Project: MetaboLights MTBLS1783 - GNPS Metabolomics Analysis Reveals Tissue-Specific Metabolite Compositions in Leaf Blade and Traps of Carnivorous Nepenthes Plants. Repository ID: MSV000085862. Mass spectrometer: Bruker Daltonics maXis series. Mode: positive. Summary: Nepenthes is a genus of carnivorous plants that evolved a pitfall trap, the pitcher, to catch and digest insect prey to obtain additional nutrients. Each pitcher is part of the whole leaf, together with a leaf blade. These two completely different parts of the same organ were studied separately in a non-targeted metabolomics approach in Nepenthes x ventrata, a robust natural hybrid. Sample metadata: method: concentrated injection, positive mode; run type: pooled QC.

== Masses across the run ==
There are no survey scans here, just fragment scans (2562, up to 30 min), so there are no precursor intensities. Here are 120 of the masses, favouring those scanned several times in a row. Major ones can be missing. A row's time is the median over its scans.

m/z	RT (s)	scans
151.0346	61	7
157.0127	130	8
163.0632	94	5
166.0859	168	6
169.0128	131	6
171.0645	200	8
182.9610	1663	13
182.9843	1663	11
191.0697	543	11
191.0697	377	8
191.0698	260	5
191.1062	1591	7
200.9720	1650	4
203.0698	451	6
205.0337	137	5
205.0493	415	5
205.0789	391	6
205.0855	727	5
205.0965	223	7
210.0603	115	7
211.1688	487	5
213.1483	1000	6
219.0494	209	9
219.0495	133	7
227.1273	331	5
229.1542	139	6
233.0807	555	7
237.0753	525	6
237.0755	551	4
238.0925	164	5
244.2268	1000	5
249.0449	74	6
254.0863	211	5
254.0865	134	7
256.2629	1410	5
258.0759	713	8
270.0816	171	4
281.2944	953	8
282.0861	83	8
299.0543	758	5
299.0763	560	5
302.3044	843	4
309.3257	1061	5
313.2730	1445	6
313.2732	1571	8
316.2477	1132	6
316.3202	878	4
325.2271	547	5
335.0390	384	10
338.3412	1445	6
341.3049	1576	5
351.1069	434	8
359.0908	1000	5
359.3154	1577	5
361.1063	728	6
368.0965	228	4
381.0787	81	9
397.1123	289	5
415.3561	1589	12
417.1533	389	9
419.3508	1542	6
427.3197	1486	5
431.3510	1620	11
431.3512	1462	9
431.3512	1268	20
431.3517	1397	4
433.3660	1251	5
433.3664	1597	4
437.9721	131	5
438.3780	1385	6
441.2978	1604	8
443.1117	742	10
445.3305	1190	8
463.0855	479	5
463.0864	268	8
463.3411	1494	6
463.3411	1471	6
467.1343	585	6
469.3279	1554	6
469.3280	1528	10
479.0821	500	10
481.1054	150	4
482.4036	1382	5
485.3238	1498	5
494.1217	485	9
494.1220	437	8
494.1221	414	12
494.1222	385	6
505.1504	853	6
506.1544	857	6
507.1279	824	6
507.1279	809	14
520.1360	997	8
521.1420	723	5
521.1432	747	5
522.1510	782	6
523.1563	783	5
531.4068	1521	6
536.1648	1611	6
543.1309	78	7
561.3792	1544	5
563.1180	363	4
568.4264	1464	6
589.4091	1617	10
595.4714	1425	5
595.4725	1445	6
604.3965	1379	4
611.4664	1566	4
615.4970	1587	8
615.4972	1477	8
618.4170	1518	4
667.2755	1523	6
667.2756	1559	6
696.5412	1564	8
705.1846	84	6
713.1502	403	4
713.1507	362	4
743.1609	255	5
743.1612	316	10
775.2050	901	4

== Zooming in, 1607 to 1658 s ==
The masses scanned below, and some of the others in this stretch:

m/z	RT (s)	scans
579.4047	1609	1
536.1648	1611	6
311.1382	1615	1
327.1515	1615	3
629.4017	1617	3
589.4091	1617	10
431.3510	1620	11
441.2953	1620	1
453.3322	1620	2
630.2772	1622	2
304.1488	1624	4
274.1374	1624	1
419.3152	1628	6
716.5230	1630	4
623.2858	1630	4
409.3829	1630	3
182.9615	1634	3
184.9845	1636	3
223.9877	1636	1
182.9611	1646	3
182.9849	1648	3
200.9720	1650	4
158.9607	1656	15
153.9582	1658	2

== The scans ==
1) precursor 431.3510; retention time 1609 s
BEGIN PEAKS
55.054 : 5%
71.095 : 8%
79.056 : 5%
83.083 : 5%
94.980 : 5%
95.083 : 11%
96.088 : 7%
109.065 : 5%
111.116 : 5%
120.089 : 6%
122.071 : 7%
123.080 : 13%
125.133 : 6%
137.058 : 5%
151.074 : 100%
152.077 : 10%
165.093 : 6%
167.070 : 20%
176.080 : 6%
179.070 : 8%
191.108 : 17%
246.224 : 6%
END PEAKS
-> Composition C28H47O3+; not identified further. (p = 0.93).
Peak formulas, by exact mass:
- 55.054 = C4H7+
- 109.065 = C7H9O+
- 111.116 = C8H15+
- 123.080 = C8H11O+
- 125.133 = C9H17+
- 151.074 = C9H11O2+
- 167.070 = C9H11O3+
- 179.070 = C10H11O3+

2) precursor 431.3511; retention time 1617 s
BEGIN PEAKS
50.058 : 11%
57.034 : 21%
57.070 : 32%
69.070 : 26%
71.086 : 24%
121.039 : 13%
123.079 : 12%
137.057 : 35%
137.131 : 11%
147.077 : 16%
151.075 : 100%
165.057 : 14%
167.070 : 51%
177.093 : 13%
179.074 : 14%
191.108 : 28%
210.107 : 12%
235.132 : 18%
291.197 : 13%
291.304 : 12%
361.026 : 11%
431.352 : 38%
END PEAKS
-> Composition C28H47O3+; not identified further. (p = 0.92).
Peak formulas, by exact mass:
- 57.034 = C3H5O+
- 57.070 = C4H9+
- 69.070 = C5H9+
- 71.086 = C5H11+
- 151.075 = C9H11O2+
- 167.070 = C9H11O3+
- 235.132 = C14H19O3+
- 291.304 = C21H39+
- 431.352 = C28H47O3+ precursor

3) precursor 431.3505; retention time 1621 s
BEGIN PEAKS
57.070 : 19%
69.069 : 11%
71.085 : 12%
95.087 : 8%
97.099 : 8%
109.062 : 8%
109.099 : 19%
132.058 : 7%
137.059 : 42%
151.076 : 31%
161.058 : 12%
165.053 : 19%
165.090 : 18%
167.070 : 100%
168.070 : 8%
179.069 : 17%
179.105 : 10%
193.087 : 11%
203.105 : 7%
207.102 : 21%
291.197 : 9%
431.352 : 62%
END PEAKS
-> Composition C28H47O3+; not identified further. (p = 0.92).
Peak formulas, by exact mass:
- 57.070 = C4H9+
- 69.069 = C5H9+
- 71.085 = C5H11+
- 137.059 = C8H9O2+
- 151.076 = C9H11O2+
- 165.090 = C10H13O2+
- 167.070 = C9H11O3+
- 203.105 = C13H15O2+
- 207.102 = C12H15O3+
- 431.352 = C28H47O3+ precursor

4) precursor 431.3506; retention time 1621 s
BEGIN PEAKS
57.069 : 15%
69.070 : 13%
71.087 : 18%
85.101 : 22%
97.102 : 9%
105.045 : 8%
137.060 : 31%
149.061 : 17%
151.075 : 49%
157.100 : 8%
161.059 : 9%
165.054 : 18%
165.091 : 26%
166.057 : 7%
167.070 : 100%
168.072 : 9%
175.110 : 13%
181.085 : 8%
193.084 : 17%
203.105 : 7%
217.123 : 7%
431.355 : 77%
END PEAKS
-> Candidate ion formulas, none certain: C28H47O3+ 0.73. Under C28H47O3+: assigned product ions: 203.105 C13H15O2+, 181.085 C10H13O3+, 167.070 C9H11O3+, 165.091 C10H13O2+, 165.054 C9H9O3+, 161.059 C10H9O2+, 157.100 C12H13+, 151.075 C9H11O2+, 137.060 C8H9O2+, 97.102 C7H13+, 85.101 C6H13+, 69.070 C5H9+.

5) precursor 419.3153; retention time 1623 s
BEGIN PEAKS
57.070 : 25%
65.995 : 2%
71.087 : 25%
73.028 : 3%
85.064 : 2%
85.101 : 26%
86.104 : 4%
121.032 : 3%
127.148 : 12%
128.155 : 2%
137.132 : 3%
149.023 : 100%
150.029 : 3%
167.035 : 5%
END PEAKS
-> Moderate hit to Diisononyl phthalate, CC(C)CCCCCCOC(=O)c1ccccc1C(=O)OCCCCCCC(C)C; C26H42O4 as [M+H]+. The formula is firmer than the structure. Could also be Maxacalcitol (C=C1C(=CC=C2CCCC3(C)C2CCC3C(C)OCCC(C)(C)O)CC(O)CC1O). (Benzene and substituted derivatives).
Peak formulas, by exact mass:
- 57.070 = C4H9+
- 85.101 = C6H13+
- 149.023 = C8H5O3+

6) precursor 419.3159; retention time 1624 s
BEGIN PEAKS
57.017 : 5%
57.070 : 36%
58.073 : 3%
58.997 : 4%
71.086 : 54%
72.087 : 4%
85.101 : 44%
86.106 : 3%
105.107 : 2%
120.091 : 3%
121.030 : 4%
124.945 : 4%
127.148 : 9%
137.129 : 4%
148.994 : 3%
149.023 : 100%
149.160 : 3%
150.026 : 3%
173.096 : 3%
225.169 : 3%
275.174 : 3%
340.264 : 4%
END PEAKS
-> C26H43O4+; most likely C26H42O4 as [M+H]+. No structure assigned. (p = 0.80). Class: Benzene and substituted derivatives. This scan alone may not settle the call.
Candidates for C26H42O4 [M+H]+, with the chance of each:
- Diisononyl phthalate, CC(C)CCCCCCOC(=O)c1ccccc1C(=O)OCCCCCCC(C)C 0.26
- Octyl decyl phthalate, CCCCCCCCCCOC(=O)c1ccccc1C(=O)OCCCCCCCC 0.06
- Dinonyl phthalate, CCCCCCCCCOC(=O)c1ccccc1C(=O)OCCCCCCCCC 0.04
- bis(4,5,5-trimethylhexyl) benzene-1,2-dicarboxylate, CC(CCCOC(=O)c1ccccc1C(=O)OCCCC(C)C(C)(C)C)C(C)(C)C 0.03
- bis(4,5-dimethylheptyl) benzene-1,2-dicarboxylate, CCC(C)C(C)CCCOC(=O)c1ccccc1C(=O)OCCCC(C)C(C)CC 0.03
- other 0.58
Peak formulas, by exact mass:
- 57.070 = C4H9+
- 71.086 = C5H11+
- 85.101 = C6H13+
- 127.148 = C9H19+
- 149.023 = C8H5O3+

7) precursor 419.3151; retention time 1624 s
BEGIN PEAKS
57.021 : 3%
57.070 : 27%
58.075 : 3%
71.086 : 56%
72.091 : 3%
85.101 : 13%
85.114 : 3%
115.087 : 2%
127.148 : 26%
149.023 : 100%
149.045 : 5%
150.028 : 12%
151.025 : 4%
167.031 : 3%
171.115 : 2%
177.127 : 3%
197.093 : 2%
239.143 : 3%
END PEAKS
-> Formula C26H42O4, ion [M+H]+. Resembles Diisononyl phthalate (CC(C)CCCCCCOC(=O)c1ccccc1C(=O)OCCCCCCC(C)C) but not peak for peak; possibly an isomer. The spectrum does not separate it from Maxacalcitol (C=C1C(=CC=C2CCCC3(C)C2CCC3C(C)OCCC(C)(C)O)CC(O)CC1O). Compound class: Benzene and substituted derivatives.
Peak formulas, by exact mass:
- 57.070 = C4H9+
- 71.086 = C5H11+
- 85.101 = C6H13+
- 149.023 = C8H5O3+

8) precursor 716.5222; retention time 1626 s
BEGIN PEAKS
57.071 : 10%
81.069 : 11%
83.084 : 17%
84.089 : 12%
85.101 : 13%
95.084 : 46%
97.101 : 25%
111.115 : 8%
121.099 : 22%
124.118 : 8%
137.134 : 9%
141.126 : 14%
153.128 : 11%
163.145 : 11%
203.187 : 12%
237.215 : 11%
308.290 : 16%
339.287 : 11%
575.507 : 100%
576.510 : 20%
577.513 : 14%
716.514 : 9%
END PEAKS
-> [M+H]+ of PE 34:2, C39H74NO8P (rule-based lipid annotation). Sum composition; the individual chains are not resolved.
Peak formulas, by exact mass:
- 85.101 = C6H13+
- 97.101 = C7H13+
- 153.128 = C10H17O+
- 339.287 = C21H39O3+
- 716.514 = C39H75NO8P+ precursor

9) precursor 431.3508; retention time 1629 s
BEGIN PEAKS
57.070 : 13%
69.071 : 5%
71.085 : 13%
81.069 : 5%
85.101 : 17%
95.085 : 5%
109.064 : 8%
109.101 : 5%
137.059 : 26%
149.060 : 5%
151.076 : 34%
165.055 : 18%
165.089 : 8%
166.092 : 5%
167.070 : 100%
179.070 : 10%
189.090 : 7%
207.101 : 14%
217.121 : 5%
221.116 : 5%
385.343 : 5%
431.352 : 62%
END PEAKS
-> Best ion formula, uncertain: C28H47O3+. (p = 0.78).
Peak formulas, by exact mass:
- 57.070 = C4H9+
- 69.071 = C5H9+
- 71.085 = C5H11+
- 81.069 = C6H9+
- 85.101 = C6H13+
- 95.085 = C7H11+
- 109.064 = C7H9O+
- 109.101 = C8H13+
- 137.059 = C8H9O2+
- 149.060 = C9H9O2+
- 151.076 = C9H11O2+
- 165.055 = C9H9O3+
- 167.070 = C9H11O3+
- 179.070 = C10H11O3+
- 189.090 = C12H13O2+
- 207.101 = C12H15O3+
- 217.121 = C14H17O2+
- 221.116 = C13H17O3+
- 431.352 = C28H47O3+ precursor

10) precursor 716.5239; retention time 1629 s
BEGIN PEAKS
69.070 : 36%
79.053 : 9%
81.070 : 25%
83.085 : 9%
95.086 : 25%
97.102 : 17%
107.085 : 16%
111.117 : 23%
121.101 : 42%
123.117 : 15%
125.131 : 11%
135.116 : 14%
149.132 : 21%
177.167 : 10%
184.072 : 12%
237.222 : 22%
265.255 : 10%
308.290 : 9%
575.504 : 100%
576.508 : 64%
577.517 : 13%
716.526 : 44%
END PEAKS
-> Composition C39H75NO8P+; not identified further. (p = 0.96). Class: Glycerophospholipids. This scan alone may not settle the call.
Peak formulas, by exact mass:
- 69.070 = C5H9+
- 81.070 = C6H9+
- 83.085 = C6H11+
- 95.086 = C7H11+
- 97.102 = C7H13+
- 107.085 = C8H11+
- 111.117 = C8H15+
- 121.101 = C9H13+
- 123.117 = C9H15+
- 135.116 = C10H15+
- 149.132 = C11H17+
- 184.072 = C5H15NO4P+
- 237.222 = C16H29O+
- 575.504 = C37H67O4+
- 576.508 = C33H71NO4P+
- 577.517 = C37H69O4+
- 716.526 = C39H75NO8P+ precursor

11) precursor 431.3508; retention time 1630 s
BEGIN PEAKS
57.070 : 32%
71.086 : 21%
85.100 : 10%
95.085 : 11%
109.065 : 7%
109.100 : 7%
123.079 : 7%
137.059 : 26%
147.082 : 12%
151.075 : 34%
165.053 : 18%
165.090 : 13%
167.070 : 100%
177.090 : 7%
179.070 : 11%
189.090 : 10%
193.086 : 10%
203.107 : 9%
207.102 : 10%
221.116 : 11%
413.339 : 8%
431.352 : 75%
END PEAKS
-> Best ion formula, uncertain: C28H47O3+. (p = 0.78).
Peak formulas, by exact mass:
- 57.070 = C4H9+
- 71.086 = C5H11+
- 85.100 = C6H13+
- 95.085 = C7H11+
- 109.065 = C7H9O+
- 109.100 = C8H13+
- 123.079 = C8H11O+
- 137.059 = C8H9O2+
- 151.075 = C9H11O2+
- 167.070 = C9H11O3+
- 177.090 = C11H13O2+
- 179.070 = C10H11O3+
- 189.090 = C12H13O2+
- 193.086 = C11H13O3+
- 203.107 = C13H15O2+
- 207.102 = C12H15O3+
- 221.116 = C13H17O3+
- 413.339 = C28H45O2+
- 431.352 = C28H47O3+ precursor

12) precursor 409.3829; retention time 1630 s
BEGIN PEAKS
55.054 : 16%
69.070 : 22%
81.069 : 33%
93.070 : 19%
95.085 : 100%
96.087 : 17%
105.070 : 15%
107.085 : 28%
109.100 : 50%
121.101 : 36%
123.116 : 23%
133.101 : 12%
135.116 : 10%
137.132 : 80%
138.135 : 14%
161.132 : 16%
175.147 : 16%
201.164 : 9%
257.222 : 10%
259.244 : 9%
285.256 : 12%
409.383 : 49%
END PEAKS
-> Composition C30H49+; not identified further. (p = 1.00).
Peak formulas, by exact mass:
- 55.054 = C4H7+
- 69.070 = C5H9+
- 81.069 = C6H9+
- 93.070 = C7H9+
- 95.085 = C7H11+
- 105.070 = C8H9+
- 107.085 = C8H11+
- 109.100 = C8H13+
- 121.101 = C9H13+
- 133.101 = C10H13+
- 135.116 = C10H15+
- 137.132 = C10H17+
- 161.132 = C12H17+
- 175.147 = C13H19+
- 201.164 = C15H21+
- 285.256 = C21H33+
- 409.383 = C30H49+ precursor

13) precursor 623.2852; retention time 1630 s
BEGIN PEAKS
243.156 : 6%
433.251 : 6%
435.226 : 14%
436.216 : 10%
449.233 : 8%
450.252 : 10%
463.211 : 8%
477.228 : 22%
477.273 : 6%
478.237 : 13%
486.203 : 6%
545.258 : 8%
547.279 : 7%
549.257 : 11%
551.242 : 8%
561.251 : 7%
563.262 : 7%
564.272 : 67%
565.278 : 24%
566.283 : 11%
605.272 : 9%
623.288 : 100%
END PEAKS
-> C36H39N4O6+; most likely C36H38N4O6 as [M+H]+. No structure assigned. (p = 0.83). Class: Tetrapyrroles and derivatives.
Candidates for C36H38N4O6 [M+H]+, with the chance of each:
- CCC1=C(C)C(=O)NC1=Cc1[nH]c(C#CC#Cc2[nH]c(C=C3NC(=O)C(C)=C3CC)c(C)c2CCC(=O)O)c(CCC(=O)O)c1C 0.38
- other 0.62
Peak formulas, by exact mass:
- 433.251 = C32H33O+
- 435.226 = C26H31N2O4+
- 450.252 = C30H32N3O+
- 477.228 = C30H29N4O2+
- 478.237 = C32H32NO3+
- 561.251 = C34H33N4O4+
- 563.262 = C34H35N4O4+
- 565.278 = C34H37N4O4+
- 605.272 = C36H37N4O5+
- 623.288 = C36H39N4O6+ precursor

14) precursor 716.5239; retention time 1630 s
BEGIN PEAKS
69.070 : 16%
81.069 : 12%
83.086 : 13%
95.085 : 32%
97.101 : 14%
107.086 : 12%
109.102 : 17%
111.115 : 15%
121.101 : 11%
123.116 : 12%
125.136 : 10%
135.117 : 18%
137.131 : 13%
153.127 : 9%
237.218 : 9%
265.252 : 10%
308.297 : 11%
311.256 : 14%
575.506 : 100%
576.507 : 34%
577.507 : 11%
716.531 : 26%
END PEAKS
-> Composition C39H75NO8P+; not identified further. This scan alone may not settle the call.

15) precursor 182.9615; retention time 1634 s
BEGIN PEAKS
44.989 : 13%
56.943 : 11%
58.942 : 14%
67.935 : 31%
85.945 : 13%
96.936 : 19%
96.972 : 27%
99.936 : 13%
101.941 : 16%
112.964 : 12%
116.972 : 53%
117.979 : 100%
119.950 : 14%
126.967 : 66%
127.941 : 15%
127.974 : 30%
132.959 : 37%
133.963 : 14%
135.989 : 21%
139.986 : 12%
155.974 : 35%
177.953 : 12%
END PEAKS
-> Likely inorganic or metal-containing ion. (p = 0.65)

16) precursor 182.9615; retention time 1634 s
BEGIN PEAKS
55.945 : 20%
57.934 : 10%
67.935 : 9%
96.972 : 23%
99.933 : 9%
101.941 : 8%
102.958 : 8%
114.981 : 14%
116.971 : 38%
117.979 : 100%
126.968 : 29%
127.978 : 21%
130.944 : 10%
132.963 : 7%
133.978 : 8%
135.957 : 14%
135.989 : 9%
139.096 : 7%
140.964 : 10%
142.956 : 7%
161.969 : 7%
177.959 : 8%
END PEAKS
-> Likely inorganic or metal-containing ion. (p = 0.65)

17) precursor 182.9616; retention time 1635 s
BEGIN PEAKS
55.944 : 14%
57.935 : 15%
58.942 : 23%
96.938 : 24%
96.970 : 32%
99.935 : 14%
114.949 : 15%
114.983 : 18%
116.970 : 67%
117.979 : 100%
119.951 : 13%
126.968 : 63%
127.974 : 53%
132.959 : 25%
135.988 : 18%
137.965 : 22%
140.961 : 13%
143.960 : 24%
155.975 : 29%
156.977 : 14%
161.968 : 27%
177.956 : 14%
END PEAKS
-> Likely inorganic or metal-containing ion. (p = 0.80)

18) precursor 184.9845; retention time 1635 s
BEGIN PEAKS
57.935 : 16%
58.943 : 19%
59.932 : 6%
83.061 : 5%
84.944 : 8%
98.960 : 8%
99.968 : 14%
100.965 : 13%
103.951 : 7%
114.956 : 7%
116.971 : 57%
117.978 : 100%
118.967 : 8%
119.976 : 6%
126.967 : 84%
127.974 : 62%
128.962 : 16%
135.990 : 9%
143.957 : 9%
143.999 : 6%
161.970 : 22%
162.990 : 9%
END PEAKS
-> Likely inorganic or metal-containing ion. (p = 0.80)

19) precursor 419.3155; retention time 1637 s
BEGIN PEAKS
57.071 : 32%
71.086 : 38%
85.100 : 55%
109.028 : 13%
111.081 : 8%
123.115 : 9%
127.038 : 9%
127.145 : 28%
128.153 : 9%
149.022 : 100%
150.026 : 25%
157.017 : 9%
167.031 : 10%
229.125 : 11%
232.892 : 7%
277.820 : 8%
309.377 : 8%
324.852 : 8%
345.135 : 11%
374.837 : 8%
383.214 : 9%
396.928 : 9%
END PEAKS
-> Composition C26H43O4+; not identified further.

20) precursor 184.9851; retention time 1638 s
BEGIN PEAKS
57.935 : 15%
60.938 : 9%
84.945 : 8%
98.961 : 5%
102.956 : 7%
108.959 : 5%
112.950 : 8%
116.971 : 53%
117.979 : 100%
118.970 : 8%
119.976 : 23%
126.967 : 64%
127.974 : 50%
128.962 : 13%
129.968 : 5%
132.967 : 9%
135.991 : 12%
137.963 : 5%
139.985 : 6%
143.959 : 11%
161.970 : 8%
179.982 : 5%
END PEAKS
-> Likely inorganic or metal-containing ion. (p = 0.80)

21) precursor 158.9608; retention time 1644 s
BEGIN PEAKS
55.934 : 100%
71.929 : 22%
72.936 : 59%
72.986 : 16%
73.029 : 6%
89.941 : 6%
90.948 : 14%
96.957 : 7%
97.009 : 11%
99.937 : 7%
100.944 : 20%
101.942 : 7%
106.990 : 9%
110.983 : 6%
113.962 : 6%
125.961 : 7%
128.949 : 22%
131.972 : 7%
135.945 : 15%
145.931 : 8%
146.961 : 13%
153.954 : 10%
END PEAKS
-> Likely inorganic or metal-containing ion. (p = 0.80)

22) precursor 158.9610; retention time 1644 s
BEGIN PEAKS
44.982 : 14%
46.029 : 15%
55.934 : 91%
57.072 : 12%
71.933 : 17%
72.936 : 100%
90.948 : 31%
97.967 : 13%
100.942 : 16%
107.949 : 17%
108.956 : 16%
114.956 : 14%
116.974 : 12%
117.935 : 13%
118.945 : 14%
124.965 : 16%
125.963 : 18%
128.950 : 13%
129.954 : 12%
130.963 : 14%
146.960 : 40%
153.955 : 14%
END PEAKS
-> Likely inorganic or metal-containing ion. (p = 0.80)

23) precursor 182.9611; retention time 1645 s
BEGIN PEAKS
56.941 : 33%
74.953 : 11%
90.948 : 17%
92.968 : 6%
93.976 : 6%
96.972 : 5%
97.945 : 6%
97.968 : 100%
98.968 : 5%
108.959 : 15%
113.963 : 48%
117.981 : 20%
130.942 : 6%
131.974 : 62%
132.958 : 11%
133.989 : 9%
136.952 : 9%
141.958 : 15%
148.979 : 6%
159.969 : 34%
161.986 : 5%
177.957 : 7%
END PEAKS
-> Likely inorganic or metal-containing ion. (p = 0.80)

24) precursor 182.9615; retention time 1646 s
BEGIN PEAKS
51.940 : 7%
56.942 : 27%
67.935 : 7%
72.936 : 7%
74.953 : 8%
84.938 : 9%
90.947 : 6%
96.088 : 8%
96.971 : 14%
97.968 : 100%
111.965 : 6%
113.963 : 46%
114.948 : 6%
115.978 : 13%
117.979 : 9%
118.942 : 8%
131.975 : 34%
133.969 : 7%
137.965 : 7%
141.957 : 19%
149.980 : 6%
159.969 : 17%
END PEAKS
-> Likely inorganic or metal-containing ion. (p = 0.80)

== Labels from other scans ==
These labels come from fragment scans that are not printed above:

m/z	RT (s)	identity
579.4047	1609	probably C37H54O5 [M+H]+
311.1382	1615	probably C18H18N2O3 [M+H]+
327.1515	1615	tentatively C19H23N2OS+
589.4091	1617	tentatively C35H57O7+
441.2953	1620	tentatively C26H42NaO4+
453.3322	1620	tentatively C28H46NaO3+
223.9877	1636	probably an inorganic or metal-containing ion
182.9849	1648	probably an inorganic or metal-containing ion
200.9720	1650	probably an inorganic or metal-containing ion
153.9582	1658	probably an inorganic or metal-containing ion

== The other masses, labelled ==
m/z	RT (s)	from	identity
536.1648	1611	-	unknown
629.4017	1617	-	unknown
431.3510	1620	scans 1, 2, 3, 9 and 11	C28H47O3+
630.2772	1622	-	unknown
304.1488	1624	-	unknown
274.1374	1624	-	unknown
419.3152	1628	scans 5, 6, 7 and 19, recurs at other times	tentatively Diisononyl phthalate or an isomer, C26H42O4 [M+H]+, usually a lab contaminant (perhaps background, or a peak's tail)
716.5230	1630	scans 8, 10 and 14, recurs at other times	PE 34:2, C39H74NO8P [M+H]+ (perhaps background, or a peak's tail)
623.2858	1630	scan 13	probably C36H38N4O6 [M+H]+
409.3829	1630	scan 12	C30H49+
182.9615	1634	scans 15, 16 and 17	probably an inorganic or metal-containing ion
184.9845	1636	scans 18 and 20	probably an inorganic or metal-containing ion
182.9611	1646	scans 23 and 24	probably an inorganic or metal-containing ion
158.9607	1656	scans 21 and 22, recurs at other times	probably an inorganic or metal-containing ion (perhaps background, or a peak's tail)